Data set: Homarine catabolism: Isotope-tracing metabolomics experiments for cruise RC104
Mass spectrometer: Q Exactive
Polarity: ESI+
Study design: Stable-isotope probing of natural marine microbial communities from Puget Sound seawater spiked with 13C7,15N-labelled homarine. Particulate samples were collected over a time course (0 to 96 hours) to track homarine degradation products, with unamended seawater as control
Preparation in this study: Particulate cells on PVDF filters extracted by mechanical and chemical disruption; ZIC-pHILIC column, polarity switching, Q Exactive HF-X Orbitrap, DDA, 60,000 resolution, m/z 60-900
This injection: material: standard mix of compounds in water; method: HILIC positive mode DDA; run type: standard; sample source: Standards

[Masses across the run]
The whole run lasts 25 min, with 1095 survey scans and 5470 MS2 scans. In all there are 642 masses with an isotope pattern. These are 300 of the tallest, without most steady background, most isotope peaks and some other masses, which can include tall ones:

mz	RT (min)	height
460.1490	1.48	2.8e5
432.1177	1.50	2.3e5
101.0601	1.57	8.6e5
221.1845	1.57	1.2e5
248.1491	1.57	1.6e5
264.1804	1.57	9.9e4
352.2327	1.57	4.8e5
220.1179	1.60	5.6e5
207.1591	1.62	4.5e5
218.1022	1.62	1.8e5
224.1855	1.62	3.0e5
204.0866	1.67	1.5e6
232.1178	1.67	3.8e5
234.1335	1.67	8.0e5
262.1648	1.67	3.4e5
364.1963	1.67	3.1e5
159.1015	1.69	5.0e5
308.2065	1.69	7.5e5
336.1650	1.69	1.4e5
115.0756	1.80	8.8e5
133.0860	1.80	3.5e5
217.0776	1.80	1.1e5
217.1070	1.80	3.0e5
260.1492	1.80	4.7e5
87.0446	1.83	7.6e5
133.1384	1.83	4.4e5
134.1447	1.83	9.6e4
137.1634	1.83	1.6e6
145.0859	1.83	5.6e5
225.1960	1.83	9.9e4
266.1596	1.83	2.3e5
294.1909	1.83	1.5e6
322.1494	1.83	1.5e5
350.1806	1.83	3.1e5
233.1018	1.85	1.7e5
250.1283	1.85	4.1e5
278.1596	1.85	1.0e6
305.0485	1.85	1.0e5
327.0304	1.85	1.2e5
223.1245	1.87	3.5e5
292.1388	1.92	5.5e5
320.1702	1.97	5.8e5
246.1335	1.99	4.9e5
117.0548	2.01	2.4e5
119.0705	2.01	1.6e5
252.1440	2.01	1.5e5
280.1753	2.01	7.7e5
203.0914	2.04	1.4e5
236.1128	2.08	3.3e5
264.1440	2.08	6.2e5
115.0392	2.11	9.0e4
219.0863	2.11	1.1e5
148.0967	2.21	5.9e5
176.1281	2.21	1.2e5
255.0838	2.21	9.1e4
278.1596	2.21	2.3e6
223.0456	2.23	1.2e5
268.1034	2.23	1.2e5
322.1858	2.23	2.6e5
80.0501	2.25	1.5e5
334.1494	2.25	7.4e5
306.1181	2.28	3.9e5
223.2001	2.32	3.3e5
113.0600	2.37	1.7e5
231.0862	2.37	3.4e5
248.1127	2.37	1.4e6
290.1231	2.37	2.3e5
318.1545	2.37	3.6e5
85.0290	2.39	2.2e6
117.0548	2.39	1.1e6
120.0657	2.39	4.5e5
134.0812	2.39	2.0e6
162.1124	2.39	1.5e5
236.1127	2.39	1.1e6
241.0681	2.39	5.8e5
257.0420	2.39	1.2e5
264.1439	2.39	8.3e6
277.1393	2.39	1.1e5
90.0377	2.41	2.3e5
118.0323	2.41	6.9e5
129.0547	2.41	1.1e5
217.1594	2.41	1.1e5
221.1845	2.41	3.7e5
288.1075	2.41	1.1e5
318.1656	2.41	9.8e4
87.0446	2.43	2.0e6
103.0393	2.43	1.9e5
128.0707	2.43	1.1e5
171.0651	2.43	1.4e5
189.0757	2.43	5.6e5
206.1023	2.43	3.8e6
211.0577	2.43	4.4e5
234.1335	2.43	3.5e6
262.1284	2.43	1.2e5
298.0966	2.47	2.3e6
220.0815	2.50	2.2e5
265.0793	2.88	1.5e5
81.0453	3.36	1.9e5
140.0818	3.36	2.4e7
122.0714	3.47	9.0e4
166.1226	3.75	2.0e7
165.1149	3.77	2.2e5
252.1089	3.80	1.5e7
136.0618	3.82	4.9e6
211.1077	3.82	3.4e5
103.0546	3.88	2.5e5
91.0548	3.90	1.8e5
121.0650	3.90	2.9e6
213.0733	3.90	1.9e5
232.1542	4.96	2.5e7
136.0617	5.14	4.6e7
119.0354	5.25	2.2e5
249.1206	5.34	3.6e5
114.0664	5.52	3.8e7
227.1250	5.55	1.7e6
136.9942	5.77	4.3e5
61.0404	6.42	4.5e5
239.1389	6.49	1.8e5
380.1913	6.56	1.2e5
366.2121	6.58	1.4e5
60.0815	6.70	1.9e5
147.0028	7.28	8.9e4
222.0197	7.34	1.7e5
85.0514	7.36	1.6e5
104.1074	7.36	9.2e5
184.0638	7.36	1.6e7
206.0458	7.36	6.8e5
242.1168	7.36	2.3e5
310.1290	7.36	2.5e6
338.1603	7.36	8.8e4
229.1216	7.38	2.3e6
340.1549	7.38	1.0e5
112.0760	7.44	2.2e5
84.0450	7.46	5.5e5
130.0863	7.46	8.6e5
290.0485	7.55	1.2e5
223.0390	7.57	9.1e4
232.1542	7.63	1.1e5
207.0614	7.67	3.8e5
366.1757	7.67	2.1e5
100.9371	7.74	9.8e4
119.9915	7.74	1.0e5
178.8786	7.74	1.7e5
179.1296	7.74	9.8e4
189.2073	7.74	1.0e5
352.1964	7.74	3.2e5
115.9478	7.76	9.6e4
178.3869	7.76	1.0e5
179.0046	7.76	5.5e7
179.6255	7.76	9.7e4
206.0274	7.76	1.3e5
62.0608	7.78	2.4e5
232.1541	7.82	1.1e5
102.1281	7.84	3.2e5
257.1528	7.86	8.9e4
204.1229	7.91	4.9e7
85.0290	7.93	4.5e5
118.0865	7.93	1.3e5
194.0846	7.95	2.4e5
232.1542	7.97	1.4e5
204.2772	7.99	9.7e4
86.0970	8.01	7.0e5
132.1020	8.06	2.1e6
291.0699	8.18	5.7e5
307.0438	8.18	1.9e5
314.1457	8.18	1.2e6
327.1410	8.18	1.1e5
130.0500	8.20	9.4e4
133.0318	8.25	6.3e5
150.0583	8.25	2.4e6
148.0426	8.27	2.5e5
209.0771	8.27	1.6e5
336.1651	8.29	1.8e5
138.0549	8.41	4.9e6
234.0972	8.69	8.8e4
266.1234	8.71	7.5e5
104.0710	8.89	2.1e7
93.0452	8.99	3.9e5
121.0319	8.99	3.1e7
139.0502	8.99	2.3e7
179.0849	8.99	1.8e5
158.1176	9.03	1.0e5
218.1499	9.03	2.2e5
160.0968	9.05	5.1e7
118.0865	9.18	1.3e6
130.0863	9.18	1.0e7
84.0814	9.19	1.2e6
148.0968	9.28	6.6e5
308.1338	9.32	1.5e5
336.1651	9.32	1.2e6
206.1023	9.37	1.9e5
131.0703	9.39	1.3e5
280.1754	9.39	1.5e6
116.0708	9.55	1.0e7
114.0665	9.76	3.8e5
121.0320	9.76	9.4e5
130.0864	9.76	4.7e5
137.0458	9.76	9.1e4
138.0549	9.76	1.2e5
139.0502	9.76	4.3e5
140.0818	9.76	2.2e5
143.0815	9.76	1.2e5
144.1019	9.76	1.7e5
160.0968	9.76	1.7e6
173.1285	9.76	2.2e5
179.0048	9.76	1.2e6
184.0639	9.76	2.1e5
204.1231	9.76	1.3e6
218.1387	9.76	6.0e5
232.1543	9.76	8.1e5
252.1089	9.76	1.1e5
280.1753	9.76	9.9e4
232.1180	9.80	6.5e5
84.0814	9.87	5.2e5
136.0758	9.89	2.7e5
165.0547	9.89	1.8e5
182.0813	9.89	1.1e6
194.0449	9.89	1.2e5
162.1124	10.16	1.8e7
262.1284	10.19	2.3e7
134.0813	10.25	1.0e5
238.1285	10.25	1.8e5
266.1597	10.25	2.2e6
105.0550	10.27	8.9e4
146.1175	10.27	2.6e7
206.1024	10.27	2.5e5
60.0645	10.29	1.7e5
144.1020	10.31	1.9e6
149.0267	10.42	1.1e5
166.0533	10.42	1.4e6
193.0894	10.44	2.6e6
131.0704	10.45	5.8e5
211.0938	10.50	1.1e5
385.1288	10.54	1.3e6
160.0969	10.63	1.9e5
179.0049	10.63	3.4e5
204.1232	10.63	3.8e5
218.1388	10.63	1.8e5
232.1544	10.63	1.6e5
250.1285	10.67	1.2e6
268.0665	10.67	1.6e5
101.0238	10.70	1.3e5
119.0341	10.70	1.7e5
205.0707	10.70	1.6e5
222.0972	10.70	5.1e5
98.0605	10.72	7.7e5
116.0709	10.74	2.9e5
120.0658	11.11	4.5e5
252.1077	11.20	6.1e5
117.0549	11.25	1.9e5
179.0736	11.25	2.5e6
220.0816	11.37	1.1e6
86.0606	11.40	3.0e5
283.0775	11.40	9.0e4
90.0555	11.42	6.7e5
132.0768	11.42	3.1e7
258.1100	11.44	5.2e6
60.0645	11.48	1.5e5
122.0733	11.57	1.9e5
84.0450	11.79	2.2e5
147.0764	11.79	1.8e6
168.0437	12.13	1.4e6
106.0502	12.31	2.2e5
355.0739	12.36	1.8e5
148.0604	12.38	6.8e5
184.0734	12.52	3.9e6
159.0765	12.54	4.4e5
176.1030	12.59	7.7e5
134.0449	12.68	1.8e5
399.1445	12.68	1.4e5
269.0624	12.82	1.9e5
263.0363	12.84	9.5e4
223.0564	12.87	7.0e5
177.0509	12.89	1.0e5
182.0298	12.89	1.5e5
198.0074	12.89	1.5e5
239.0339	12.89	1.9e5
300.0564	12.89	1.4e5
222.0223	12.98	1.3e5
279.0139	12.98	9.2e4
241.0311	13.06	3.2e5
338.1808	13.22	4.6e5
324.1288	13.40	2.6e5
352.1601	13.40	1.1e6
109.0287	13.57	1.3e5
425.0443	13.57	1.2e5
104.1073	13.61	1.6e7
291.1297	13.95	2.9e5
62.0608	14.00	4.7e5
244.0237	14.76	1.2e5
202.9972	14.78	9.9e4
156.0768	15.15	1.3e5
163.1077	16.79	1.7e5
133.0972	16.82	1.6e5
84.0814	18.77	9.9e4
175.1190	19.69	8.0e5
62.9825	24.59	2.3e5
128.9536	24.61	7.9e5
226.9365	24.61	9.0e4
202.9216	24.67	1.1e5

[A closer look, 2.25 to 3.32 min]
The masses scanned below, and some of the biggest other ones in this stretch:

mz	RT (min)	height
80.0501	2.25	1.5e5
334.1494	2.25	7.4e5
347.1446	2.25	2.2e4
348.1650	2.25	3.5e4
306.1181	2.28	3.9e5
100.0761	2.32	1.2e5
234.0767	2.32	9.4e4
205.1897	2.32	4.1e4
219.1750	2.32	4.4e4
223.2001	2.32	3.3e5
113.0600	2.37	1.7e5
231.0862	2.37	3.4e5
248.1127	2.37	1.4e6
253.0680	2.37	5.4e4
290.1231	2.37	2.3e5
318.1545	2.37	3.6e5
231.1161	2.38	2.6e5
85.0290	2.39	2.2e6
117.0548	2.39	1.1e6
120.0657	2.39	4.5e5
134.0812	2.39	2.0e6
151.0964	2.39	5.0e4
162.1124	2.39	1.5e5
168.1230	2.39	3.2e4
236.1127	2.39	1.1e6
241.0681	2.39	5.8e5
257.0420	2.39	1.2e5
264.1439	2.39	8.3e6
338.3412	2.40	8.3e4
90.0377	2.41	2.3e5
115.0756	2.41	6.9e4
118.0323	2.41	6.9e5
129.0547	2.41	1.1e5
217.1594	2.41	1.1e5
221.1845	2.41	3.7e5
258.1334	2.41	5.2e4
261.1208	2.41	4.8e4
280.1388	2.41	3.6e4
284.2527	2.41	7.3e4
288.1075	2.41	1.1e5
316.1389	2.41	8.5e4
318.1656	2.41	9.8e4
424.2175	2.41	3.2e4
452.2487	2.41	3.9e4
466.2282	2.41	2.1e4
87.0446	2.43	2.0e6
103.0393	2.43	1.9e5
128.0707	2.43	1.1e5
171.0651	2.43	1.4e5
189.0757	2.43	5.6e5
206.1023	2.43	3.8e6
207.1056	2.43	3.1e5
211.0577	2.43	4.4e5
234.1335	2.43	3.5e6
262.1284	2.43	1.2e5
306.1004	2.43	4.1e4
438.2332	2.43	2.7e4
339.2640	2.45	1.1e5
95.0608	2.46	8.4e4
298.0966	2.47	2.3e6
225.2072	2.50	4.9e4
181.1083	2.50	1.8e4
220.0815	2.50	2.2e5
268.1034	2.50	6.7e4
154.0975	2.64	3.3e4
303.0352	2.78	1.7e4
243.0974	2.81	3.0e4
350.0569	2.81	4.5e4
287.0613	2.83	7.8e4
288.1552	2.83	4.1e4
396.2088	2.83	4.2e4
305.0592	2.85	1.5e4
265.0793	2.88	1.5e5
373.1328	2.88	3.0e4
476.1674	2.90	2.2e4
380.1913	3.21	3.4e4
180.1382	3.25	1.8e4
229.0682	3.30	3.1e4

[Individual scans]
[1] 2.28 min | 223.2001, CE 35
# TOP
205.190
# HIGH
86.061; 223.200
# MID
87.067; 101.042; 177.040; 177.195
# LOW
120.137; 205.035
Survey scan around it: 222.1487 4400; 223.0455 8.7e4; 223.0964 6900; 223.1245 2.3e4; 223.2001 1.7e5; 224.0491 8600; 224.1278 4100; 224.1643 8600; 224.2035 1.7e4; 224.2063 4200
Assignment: Losses from the precursor: H2O to 205.190, CH2O2 to 177.195. No confident formula. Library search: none.

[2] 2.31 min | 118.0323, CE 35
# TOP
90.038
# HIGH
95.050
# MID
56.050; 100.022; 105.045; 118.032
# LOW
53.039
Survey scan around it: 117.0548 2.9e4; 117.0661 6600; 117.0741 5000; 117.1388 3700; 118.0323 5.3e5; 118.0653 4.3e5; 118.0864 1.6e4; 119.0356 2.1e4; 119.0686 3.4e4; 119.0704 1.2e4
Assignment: C4H8NOS+; most likely C4H7NOS as [M+H]+. No structure assigned. (p = 0.99). Likely class: Carboxylic acids and derivatives.
Assigned peaks:
- 53.039 = C4H5+ (H3NOS lost)
- 56.050 = C3H6N+ (CH2OS lost)
- 90.038 = C3H8NS+ (CO lost)
- 100.022 = C4H6NS+ (H2O lost)
- 118.032 = C4H8NOS+ (precursor)
Ranked candidates:
- 0.22 homocysteine thiolactone, NC1CCSC1=O as [M+H]+
- 0.04 Homocysteine, NC(CCS)C(=O)O as [M+H-H2O]+
- 0.74 something else

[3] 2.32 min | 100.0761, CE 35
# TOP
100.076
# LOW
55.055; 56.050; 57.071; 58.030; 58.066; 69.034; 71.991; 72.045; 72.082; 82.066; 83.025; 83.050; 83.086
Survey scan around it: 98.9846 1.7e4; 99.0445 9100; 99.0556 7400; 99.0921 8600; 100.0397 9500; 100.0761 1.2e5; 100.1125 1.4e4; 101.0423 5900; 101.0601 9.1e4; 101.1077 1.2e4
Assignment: C5H10NO+; most likely C5H9NO as [M+H]+. No structure assigned. (p = 0.87).
Assigned peaks:
- 55.055 = C4H7+ (CH3NO lost)
- 56.050 = C3H6N+ (C2H4O lost)
- 57.071 = C4H9+ (HNCO lost)
- 58.030 = C2H4NO+ (C3H6 lost)
- 58.066 = C3H8N+ (C2H2O lost)
- 69.034 = C4H5O+ (CH5N lost)
- 72.045 = C3H6NO+ (C2H4 lost)
- 72.082 = C4H10N+ (CO lost)
- 82.066 = C5H8N+ (H2O lost)
- 83.050 = C5H7O+ (NH3 lost)
- 100.076 = C5H10NO+ (precursor)
Ranked candidates for C5H9NO [M+H]+:
- 0.16 Butyl isocyanate, CCCCN=C=O
- 0.07 4-ethylazetidin-2-one, CCC1CC(=O)N1
- 0.77 something else

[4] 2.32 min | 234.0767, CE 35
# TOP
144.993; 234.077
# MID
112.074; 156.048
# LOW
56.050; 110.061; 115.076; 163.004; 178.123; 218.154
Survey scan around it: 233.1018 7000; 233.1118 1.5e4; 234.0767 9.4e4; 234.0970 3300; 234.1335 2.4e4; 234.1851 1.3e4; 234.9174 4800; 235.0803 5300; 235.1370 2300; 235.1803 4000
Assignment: Tentatively C[N+](C)(CCO)CCCS(=O)(=O)[O-] (C7H17NO4S, [M+Na]+). (p = 0.51). Likely class: Organic sulfonic acids and derivatives.
Assigned peaks:
- 56.050 = C3H6N+
- 110.061 = C6H8NO+
- 112.074 = C4H11NNaO+
- 115.076 = C6H11O2+
- 144.993 = C3H6NaO3S+ (C4H11NO lost)
- 156.048 = C7H10NOS+
- 163.004 = C3H8NaO4S+ (C4H9N lost)
- 234.077 = C7H17NNaO4S+ (precursor)
Ranked candidates for C7H17NO4S [M+Na]+:
- 0.51 C[N+](C)(CCO)CCCS(=O)(=O)[O-]
- 0.49 something else

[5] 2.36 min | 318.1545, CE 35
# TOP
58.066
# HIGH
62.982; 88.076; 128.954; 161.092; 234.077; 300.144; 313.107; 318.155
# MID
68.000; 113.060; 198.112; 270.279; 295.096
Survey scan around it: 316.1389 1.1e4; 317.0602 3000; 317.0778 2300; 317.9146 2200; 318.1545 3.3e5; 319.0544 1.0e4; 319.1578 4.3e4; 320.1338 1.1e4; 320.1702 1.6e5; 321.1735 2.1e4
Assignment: Fragments with one fitting formula: 161.092 C6H13N2O3+, 113.060 C6H9O2+, 88.076 C4H10NO+. No confident formula. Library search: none.

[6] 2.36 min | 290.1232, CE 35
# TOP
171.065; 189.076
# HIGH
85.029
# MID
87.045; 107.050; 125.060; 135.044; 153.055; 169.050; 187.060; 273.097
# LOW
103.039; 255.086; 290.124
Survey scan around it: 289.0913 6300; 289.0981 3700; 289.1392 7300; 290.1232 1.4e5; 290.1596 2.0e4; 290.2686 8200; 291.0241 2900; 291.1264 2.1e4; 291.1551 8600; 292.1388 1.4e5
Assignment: Ion formula C12H20NO7+; adduct and structure open. (p = 0.97).
Assigned peaks:
- 85.029 = C4H5O2+
- 87.045 = C4H7O2+
- 103.039 = C4H7O3+
- 107.050 = C7H7O+
- 125.060 = C7H9O2+
- 135.044 = C8H7O2+
- 153.055 = C8H9O3+
- 169.050 = C8H9O4+
- 171.065 = C8H11O4+
- 187.060 = C8H11O5+
- 189.076 = C8H13O5+
- 273.097 = C12H17O7+ (NH3 lost)
- 290.124 = C12H20NO7+ (precursor)

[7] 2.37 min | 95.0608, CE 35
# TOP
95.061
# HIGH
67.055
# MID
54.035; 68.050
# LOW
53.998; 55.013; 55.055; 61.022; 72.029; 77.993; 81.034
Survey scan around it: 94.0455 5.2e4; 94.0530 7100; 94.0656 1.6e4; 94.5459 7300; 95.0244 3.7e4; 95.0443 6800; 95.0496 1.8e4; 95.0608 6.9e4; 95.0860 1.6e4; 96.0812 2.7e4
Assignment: Ion formula C5H7N2+; adduct and structure open. The spectrum may be mixed.

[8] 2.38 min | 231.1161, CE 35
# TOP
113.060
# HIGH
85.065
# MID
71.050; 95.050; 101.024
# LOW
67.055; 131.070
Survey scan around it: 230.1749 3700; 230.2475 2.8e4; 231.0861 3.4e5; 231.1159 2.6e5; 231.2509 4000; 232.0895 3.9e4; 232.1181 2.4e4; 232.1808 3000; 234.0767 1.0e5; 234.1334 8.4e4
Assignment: Tentative composition C10H19N2O2S+. (p = 0.59) The spectrum may be mixed.
Assigned peaks:
- 67.055 = C5H7+
- 71.050 = C4H7O+
- 85.065 = C5H9O+
- 95.050 = C6H7O+
- 113.060 = C6H9O2+

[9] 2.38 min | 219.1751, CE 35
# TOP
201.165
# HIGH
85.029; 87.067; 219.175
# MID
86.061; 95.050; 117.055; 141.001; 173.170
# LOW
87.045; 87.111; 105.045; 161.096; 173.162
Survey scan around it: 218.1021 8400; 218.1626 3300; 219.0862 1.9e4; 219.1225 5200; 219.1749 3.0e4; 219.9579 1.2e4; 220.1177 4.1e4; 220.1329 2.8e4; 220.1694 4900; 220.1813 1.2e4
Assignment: Losses from the precursor: H2O to 201.165, CH2O2 to 173.170. Fragments with one fitting formula: 161.096 C11H13O+, 95.050 C6H7O+. No confident formula. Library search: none.

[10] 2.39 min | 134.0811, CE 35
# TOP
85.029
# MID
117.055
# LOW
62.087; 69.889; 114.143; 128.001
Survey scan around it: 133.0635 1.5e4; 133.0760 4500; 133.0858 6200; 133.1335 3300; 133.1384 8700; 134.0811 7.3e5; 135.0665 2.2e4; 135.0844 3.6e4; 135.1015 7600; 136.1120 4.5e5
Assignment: Ion formula C5H12NO3+; adduct and structure open. (p = 1.00).
Assigned peaks:
- 85.029 = C4H5O2+
- 117.055 = C5H9O3+ (NH3 lost)

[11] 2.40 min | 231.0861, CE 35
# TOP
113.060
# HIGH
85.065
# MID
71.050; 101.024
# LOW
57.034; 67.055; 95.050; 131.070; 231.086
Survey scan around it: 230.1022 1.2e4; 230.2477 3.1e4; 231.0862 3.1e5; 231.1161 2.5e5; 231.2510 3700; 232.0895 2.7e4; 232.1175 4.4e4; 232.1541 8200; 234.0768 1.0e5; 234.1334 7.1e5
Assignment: Ion formula C10H15O6+; adduct and structure open. (p = 0.98).
Assigned peaks:
- 57.034 = C3H5O+
- 67.055 = C5H7+
- 71.050 = C4H7O+
- 85.065 = C5H9O+
- 95.050 = C6H7O+
- 101.024 = C4H5O3+
- 113.060 = C6H9O2+
- 131.070 = C6H11O3+
- 231.086 = C10H15O6+ (precursor)

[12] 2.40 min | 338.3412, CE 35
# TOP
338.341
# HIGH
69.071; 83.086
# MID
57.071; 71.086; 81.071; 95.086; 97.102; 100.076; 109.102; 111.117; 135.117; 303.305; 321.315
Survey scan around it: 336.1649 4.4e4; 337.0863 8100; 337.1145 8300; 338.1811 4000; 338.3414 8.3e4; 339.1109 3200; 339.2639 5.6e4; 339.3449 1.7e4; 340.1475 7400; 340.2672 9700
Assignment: C22H44NO+; most likely C22H43NO as [M+H]+. No structure assigned. (p = 0.94). Likely class: Fatty Acyls.
Assigned peaks:
- 57.071 = C4H9+
- 69.071 = C5H9+
- 71.086 = C5H11+
- 81.071 = C6H9+
- 83.086 = C6H11+
- 95.086 = C7H11+
- 97.102 = C7H13+
- 100.076 = C5H10NO+
- 109.102 = C8H13+
- 111.117 = C8H15+
- 135.117 = C10H15+
- 338.341 = C22H44NO+ (precursor)

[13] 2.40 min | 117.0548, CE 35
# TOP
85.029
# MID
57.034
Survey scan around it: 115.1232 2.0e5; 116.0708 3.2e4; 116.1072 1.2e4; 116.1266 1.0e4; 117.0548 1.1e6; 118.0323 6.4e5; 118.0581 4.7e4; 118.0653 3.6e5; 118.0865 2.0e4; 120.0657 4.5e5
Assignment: Appears at about the same time as scan 10, which has this ion among its fragments, so it may be a piece formed before the scan. From this scan alone: Ion formula C5H9O3+; adduct and structure open. (p = 1.00).
Assigned peaks:
- 57.034 = C3H5O+ (C2H4O2 lost)
- 85.029 = C4H5O2+ (CH4O lost)
Ranked candidates for C5H8O3 [M+H]+:
- 0.21 Methyl acetoacetate, COC(=O)CC(C)=O
- 0.79 something else

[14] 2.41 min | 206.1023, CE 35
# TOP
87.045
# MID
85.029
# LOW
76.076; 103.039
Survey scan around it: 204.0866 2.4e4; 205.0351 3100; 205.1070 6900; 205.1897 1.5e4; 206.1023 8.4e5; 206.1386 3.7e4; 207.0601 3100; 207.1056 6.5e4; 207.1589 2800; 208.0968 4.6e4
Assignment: Ion formula C8H16NO5+; adduct and structure open. (p = 0.99).
Assigned peaks:
- 76.076 = C3H10NO+
- 85.029 = C4H5O2+
- 87.045 = C4H7O2+
- 103.039 = C4H7O3+

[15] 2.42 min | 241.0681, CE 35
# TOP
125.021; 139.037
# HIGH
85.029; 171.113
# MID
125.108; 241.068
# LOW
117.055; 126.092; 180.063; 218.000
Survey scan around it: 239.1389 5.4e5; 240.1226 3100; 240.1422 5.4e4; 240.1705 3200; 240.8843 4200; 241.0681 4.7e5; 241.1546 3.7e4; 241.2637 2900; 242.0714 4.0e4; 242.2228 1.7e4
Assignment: Tentative composition C9H14NaO6+. (p = 0.51).
Assigned peaks:
- 85.029 = C4H5O2+
- 117.055 = C5H9O3+
- 125.021 = C4H6NaO3+
- 139.037 = C5H8NaO3+
- 241.068 = C9H14NaO6+ (precursor)

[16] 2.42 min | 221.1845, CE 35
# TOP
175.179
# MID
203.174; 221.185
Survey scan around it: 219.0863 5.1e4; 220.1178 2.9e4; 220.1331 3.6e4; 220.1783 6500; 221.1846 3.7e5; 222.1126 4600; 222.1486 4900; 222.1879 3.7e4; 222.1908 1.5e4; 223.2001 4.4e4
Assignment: Losses from the precursor: H2O to 203.174, CH2O2 to 175.179. No confident formula. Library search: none.

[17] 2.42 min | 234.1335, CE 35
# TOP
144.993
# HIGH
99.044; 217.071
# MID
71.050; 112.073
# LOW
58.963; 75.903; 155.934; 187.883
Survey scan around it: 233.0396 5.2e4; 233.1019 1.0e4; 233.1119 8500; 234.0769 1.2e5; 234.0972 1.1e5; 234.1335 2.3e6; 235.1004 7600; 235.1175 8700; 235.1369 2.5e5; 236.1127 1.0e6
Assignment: Ion formula C10H20NO5+; adduct and structure open. Another ion of the same compound would help confirm this.

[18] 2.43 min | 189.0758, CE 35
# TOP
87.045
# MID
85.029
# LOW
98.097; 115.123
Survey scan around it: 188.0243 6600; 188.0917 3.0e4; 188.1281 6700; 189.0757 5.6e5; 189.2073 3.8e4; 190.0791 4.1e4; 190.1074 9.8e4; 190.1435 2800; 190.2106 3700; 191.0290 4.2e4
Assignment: Elutes with scan 14, and the two masses fit one molecule, C8H12O5, as [M+NH4]+ there and [M+H]+ here. The ion is then C8H13O5+.
Assigned peaks:
- 85.029 = C4H5O2+
- 87.045 = C4H7O2+
Ranked candidates for C8H12O5 [M+H]+:
- 0.07 4-(3-oxobutanoyloxy)butanoic acid, CC(=O)CC(=O)OCCCC(=O)O (in silico)
- 0.04 2-acetyloxyethyl 3-oxobutanoate, CC(=O)CC(=O)OCCOC(C)=O
- 0.89 something else

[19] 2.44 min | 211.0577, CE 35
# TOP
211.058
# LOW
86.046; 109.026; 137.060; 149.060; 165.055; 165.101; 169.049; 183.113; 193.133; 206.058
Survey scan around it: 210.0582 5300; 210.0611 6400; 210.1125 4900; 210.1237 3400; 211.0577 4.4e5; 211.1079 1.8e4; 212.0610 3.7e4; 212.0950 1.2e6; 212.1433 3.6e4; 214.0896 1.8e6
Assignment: Appears at about the same time as scan 14, and the two masses fit one molecule, C8H12O5, as [M+NH4]+ there and [M+Na]+ here. So this ion is probably C8H12NaO5+.

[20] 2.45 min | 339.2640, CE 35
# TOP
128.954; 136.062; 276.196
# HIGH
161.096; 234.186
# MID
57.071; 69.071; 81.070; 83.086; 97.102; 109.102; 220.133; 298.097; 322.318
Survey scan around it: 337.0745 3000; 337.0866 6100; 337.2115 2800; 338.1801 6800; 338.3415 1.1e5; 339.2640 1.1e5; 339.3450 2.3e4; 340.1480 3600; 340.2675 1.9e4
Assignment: Fragments with one fitting formula: 136.062 C5H6N5+, 109.102 C8H13+, 97.102 C7H13+, 83.086 C6H11+, 81.070 C6H9+. Possible markers: 136.062 (protonated adenine). No confident formula. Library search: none.

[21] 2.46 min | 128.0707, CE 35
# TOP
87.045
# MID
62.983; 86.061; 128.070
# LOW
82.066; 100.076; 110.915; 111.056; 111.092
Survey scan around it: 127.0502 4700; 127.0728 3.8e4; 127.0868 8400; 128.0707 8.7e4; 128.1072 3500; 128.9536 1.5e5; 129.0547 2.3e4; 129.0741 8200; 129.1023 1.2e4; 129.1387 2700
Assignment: Ion formula C6H10NO2+; adduct and structure open. (p = 1.00).
Assigned peaks:
- 82.066 = C5H8N+ (CH2O2 lost)
- 86.061 = C4H8NO+ (C2H2O lost)
- 87.045 = C4H7O2+ (C2H3N lost)
- 100.076 = C5H10NO+ (CO lost)
- 128.070 = C6H10NO2+ (precursor)

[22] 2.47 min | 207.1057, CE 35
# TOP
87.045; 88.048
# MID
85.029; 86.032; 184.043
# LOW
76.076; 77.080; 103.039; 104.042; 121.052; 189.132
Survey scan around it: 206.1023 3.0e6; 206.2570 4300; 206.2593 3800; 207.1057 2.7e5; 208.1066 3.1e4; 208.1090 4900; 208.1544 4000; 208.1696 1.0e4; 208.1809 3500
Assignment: Ion formula C8H16NO5+; adduct and structure open. What was isolated is the M+1 isotope of that ion.

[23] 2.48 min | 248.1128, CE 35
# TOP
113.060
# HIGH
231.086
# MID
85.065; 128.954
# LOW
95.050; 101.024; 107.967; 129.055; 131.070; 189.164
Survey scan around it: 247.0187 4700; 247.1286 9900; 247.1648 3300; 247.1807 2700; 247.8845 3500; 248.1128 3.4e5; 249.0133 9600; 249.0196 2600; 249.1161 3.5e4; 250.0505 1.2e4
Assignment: Appears at about the same time as scan 11, and together they fit one molecule, C10H14O6, as [M+H]+ there and [M+NH4]+ here. The ion is then C10H18NO6+.
Assigned peaks:
- 85.065 = C5H9O+
- 95.050 = C6H7O+
- 101.024 = C4H5O3+
- 113.060 = C6H9O2+
- 129.055 = C6H9O3+
- 131.070 = C6H11O3+
- 231.086 = C10H15O6+ (NH3 lost)

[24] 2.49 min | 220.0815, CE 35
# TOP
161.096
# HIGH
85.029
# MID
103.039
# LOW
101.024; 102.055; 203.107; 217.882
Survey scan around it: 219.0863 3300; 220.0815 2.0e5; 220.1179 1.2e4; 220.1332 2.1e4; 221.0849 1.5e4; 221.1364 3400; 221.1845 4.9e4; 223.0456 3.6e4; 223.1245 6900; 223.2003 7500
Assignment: Fragments with one fitting formula: 103.039 C4H7O3+, 102.055 C4H8NO2+, 101.024 C4H5O3+, 85.029 C4H5O2+. No confident formula. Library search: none.

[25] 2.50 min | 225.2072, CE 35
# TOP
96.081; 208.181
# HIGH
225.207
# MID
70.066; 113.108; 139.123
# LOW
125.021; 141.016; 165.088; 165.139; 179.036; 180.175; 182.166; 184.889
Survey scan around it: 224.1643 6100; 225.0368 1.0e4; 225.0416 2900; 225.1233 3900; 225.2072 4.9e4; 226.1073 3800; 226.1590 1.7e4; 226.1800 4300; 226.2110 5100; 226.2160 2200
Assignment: C12H25N4+; most likely C12H24N4 as [M+H]+. No structure assigned. (p = 0.90).
Assigned peaks:
- 70.066 = C4H8N+
- 96.081 = C6H10N+
- 113.108 = C6H13N2+
- 139.123 = C8H15N2+ (C4H10N2 lost)
- 165.139 = C10H17N2+ (C2H8N2 lost)
- 182.166 = C10H20N3+ (C2H5N lost)
- 208.181 = C12H22N3+ (NH3 lost)
- 225.207 = C12H25N4+ (precursor)
Ranked candidates for C12H24N4 [M+H]+:
- 0.14 CC1CC2NC(C)NC3NC(C)CC(N1)C23
- 0.10 5,12-dimethyl-1,4,8,11-tetrazacyclotetradeca-4,11-diene, CC1=NCCNCCC(C)=NCCNCC1
- 0.04 CC1CC2NC(C)CC3NC(C)CC(N1)N32
- 0.72 something else

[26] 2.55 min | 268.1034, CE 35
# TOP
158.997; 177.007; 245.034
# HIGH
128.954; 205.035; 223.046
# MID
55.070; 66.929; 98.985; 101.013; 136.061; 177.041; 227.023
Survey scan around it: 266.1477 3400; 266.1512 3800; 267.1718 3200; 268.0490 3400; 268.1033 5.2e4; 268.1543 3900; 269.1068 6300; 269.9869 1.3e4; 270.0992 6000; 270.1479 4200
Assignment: Losses from the precursor: C2H7N to 223.046, C3H9NO2 to 177.041, C5H8O4 to 136.061. No confident formula. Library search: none.

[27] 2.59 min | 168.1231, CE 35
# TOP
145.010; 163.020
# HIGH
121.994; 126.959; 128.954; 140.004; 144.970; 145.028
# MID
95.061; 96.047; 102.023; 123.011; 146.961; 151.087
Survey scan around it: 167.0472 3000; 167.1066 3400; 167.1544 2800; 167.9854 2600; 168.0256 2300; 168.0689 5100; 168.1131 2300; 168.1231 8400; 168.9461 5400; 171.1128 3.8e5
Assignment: Ion formula C6H18NO4+; adduct and structure open. Much of the strong signal is not assigned to this ion. The spectrum may be mixed.

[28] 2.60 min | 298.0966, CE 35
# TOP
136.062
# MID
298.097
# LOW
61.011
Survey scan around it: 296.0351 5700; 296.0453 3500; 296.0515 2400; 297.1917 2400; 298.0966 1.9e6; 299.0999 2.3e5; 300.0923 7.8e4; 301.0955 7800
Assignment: [M+H]+, C11H15N5O3S, CSCC1OC(n2cnc3c(N)ncnc32)C(O)C1O, 5'-methylthioadenosine [level 2].
Assigned peaks:
- 61.011 = C2H5S+
- 136.062 = C5H6N5+ protonated adenine
- 298.097 = C11H16N5O3S+ (precursor)

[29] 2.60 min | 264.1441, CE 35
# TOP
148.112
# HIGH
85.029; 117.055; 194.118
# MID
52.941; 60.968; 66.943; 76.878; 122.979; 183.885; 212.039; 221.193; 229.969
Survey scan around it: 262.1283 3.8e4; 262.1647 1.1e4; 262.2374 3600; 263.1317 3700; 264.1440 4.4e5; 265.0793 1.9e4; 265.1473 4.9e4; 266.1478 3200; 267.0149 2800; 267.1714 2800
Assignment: Tentative composition C11H22NO6+. (p = 0.65).
Assigned peaks:
- 85.029 = C4H5O2+
- 117.055 = C5H9O3+
- 148.112 = C10H14N+

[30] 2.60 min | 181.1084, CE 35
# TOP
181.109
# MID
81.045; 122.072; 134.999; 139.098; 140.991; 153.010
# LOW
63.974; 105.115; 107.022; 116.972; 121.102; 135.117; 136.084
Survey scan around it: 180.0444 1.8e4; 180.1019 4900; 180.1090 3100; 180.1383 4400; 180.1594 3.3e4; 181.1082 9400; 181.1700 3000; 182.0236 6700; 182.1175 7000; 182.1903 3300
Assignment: Tentative composition C8H13N4O+. This spectrum alone may not be enough to confirm it. The spectrum may be mixed.

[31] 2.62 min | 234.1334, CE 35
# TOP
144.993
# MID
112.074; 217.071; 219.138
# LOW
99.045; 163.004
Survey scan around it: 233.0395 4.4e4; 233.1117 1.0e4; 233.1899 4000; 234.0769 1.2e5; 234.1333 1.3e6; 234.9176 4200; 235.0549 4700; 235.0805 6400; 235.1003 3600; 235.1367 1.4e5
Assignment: Tentative composition C10H20NO5+. Another ion of the same compound would help confirm this.

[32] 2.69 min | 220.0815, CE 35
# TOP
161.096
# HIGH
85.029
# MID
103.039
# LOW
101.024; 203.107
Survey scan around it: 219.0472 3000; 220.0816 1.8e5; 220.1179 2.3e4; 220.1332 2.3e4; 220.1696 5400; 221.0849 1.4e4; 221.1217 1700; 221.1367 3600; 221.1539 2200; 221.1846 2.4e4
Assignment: Fragments with one fitting formula: 103.039 C4H7O3+, 101.024 C4H5O3+, 85.029 C4H5O2+. No confident formula. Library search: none.

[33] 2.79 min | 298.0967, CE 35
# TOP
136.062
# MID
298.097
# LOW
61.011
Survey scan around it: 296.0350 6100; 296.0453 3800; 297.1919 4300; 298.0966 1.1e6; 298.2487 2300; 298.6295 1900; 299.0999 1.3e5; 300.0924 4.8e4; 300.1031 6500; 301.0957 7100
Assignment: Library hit: 5'-methylthioadenosine; C11H15N5O3S; [M+H]+; CSCC1OC(n2cnc3c(N)ncnc32)C(O)C1O.
Assigned peaks:
- 61.011 = C2H5S+
- 136.062 = C5H6N5+ protonated adenine
- 298.097 = C11H16N5O3S+ (precursor)

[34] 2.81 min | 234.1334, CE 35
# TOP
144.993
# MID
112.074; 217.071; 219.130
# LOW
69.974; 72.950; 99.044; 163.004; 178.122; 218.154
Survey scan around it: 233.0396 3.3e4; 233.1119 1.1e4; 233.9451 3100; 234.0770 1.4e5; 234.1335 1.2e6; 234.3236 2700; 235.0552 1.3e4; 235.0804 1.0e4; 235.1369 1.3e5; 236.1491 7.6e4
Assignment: Tentative composition C10H20NO5+. Another ion of the same compound would help confirm this.

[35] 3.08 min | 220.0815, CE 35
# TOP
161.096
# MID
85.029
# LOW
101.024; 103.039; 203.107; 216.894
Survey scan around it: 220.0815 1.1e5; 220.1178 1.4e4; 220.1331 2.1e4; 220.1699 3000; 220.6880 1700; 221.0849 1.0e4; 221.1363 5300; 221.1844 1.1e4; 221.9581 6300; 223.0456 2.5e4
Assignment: Fragments with one fitting formula: 103.039 C4H7O3+, 85.029 C4H5O2+. No confident formula. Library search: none.

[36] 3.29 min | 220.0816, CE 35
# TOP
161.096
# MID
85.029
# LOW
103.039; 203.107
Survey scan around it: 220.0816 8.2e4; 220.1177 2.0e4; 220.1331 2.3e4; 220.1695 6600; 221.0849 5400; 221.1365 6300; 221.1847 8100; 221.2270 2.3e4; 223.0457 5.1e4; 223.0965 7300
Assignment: Fragments with one fitting formula: 103.039 C4H7O3+, 85.029 C4H5O2+. No confident formula. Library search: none.

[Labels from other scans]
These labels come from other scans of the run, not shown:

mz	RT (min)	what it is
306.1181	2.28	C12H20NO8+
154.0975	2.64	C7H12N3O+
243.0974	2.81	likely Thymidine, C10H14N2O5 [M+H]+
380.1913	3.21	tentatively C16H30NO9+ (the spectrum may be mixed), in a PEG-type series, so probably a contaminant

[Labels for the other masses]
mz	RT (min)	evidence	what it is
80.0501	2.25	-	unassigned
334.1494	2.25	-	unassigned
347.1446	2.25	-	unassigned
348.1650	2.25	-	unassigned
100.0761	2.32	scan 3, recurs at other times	probably C5H9NO [M+H]+ (perhaps background, or a peak's tail)
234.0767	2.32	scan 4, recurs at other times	tentatively C[N+](C)(CCO)CCCS(=O)(=O)[O-], C7H17NO4S [M+Na]+, usually a lab contaminant (perhaps background, or a peak's tail)
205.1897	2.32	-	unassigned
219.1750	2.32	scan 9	unassigned
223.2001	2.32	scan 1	unassigned
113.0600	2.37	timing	probably an in-source fragment of the molecule that gives 248.1127 (C10H14O6), in a PEG-type series, so probably a contaminant
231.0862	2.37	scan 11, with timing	probably [M+H]+ of the molecule that gives 248.1127 (C10H14O6), in a PEG-type series, so probably a contaminant
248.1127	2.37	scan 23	probably C10H14O6 [M+NH4]+, in a PEG-type series, so probably a contaminant
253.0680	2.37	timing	probably [M+Na]+ of the molecule that gives 248.1127 (C10H14O6), in a PEG-type series, so probably a contaminant
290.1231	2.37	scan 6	C12H20NO7+
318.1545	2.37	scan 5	unassigned
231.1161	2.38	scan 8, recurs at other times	tentatively C10H19N2O2S+ (the spectrum may be mixed) (perhaps background, or a peak's tail)
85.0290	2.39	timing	probably an in-source fragment of the molecule that gives 264.1439 (tentatively C11H22NO6+)
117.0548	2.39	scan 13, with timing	C5H9O3+, probably an in-source fragment of the molecule that gives 264.1439 (tentatively C11H22NO6+)
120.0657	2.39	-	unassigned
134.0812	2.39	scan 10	C5H12NO3+
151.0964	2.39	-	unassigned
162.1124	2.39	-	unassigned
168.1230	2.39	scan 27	probably C6H18NO4+ (the spectrum may be mixed)
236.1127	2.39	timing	probably [M+NH4]+ of the molecule that gives 241.0681 (tentatively C9H14O6)
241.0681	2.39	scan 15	tentatively C9H14NaO6+, which with 236.1127 and 257.0420 fits [M+Na]+ of C9H14O6
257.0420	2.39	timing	probably [M+K]+ of the molecule that gives 241.0681 (tentatively C9H14O6)
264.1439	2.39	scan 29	tentatively C11H22NO6+
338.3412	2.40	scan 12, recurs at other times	probably C22H43NO [M+H]+ (perhaps background, or a peak's tail)
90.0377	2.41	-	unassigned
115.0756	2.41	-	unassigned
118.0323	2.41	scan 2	probably C4H7NOS [M+H]+
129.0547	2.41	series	probably an ethoxylated polymer, in a series with steps of C2H4O
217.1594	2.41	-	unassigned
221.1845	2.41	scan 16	unassigned
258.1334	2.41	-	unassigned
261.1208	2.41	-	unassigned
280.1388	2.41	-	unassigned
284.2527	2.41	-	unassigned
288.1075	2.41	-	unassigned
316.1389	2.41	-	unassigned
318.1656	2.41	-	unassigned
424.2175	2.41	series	probably an ethoxylated polymer, in a series with steps of C2H4O
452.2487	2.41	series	probably an ethoxylated polymer, in a series with steps of C2H4O
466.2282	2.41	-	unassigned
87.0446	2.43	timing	probably an in-source fragment of the molecule that gives 206.1023 (C8H12O5)
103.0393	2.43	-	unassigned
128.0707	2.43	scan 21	C6H10NO2+
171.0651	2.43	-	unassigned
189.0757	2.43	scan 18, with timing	probably [M+H]+ of the molecule that gives 206.1023 (C8H12O5)
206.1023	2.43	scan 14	C8H16NO5+, which with 189.0757, 211.0577 and 87.0446 fits [M+NH4]+ of C8H12O5
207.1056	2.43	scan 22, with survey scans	probably an isotope peak of 206.1023
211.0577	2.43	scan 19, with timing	probably [M+Na]+ of the molecule that gives 206.1023 (C8H12O5)
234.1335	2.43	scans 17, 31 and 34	probably C10H20NO5+, in a PEG-type series, so probably a contaminant
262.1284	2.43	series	probably an ethoxylated polymer, in a series with steps of C2H4O
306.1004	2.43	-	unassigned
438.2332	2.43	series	probably an ethoxylated polymer, in a series with steps of C2H4O
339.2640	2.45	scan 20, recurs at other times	unassigned (perhaps background, or a peak's tail)
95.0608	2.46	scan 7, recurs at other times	probably C5H7N2+ (the spectrum may be mixed) (perhaps background, or a peak's tail)
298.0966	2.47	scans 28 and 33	putatively 5'-methylthioadenosine, C11H15N5O3S [M+H]+
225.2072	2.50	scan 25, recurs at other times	probably C12H24N4 [M+H]+ (perhaps background, or a peak's tail)
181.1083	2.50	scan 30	tentatively C8H13N4O+ (the spectrum may be mixed)
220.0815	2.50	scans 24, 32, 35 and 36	unassigned
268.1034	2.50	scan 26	unassigned
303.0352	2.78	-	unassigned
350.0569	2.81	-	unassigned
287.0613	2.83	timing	probably [M+2Na-H]+ of the molecule that gives 243.0974 (likely Thymidine)
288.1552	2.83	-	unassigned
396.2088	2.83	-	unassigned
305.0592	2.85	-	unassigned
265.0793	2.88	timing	probably [M+Na]+ of the molecule that gives 243.0974 (likely Thymidine)
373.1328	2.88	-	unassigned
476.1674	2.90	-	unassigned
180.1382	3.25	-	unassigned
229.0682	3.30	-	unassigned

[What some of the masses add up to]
- At 2.37 min, 4 masses probably come from one molecule, C10H14O6, in a PEG-type series, so probably a contaminant: 248.1127 [M+NH4]+, 231.0862 [M+H]+, 253.0680 [M+Na]+ and 113.0600 fragment.
- At 2.39 min, 3 masses probably come from one molecule, C9H14O6: 241.0681 [M+Na]+, 236.1127 [M+NH4]+ and 257.0420 [M+K]+.
- At 2.43 min, 4 masses probably come from one molecule, C8H12O5: 206.1023 [M+NH4]+, 189.0757 [M+H]+, 211.0577 [M+Na]+ and 87.0446 fragment.
- At 2.81 min, 3 masses probably come from one molecule, likely Thymidine (C10H14N2O5): 243.0974 [M+H]+, 265.0793 [M+Na]+ and 287.0613 [M+2Na-H]+.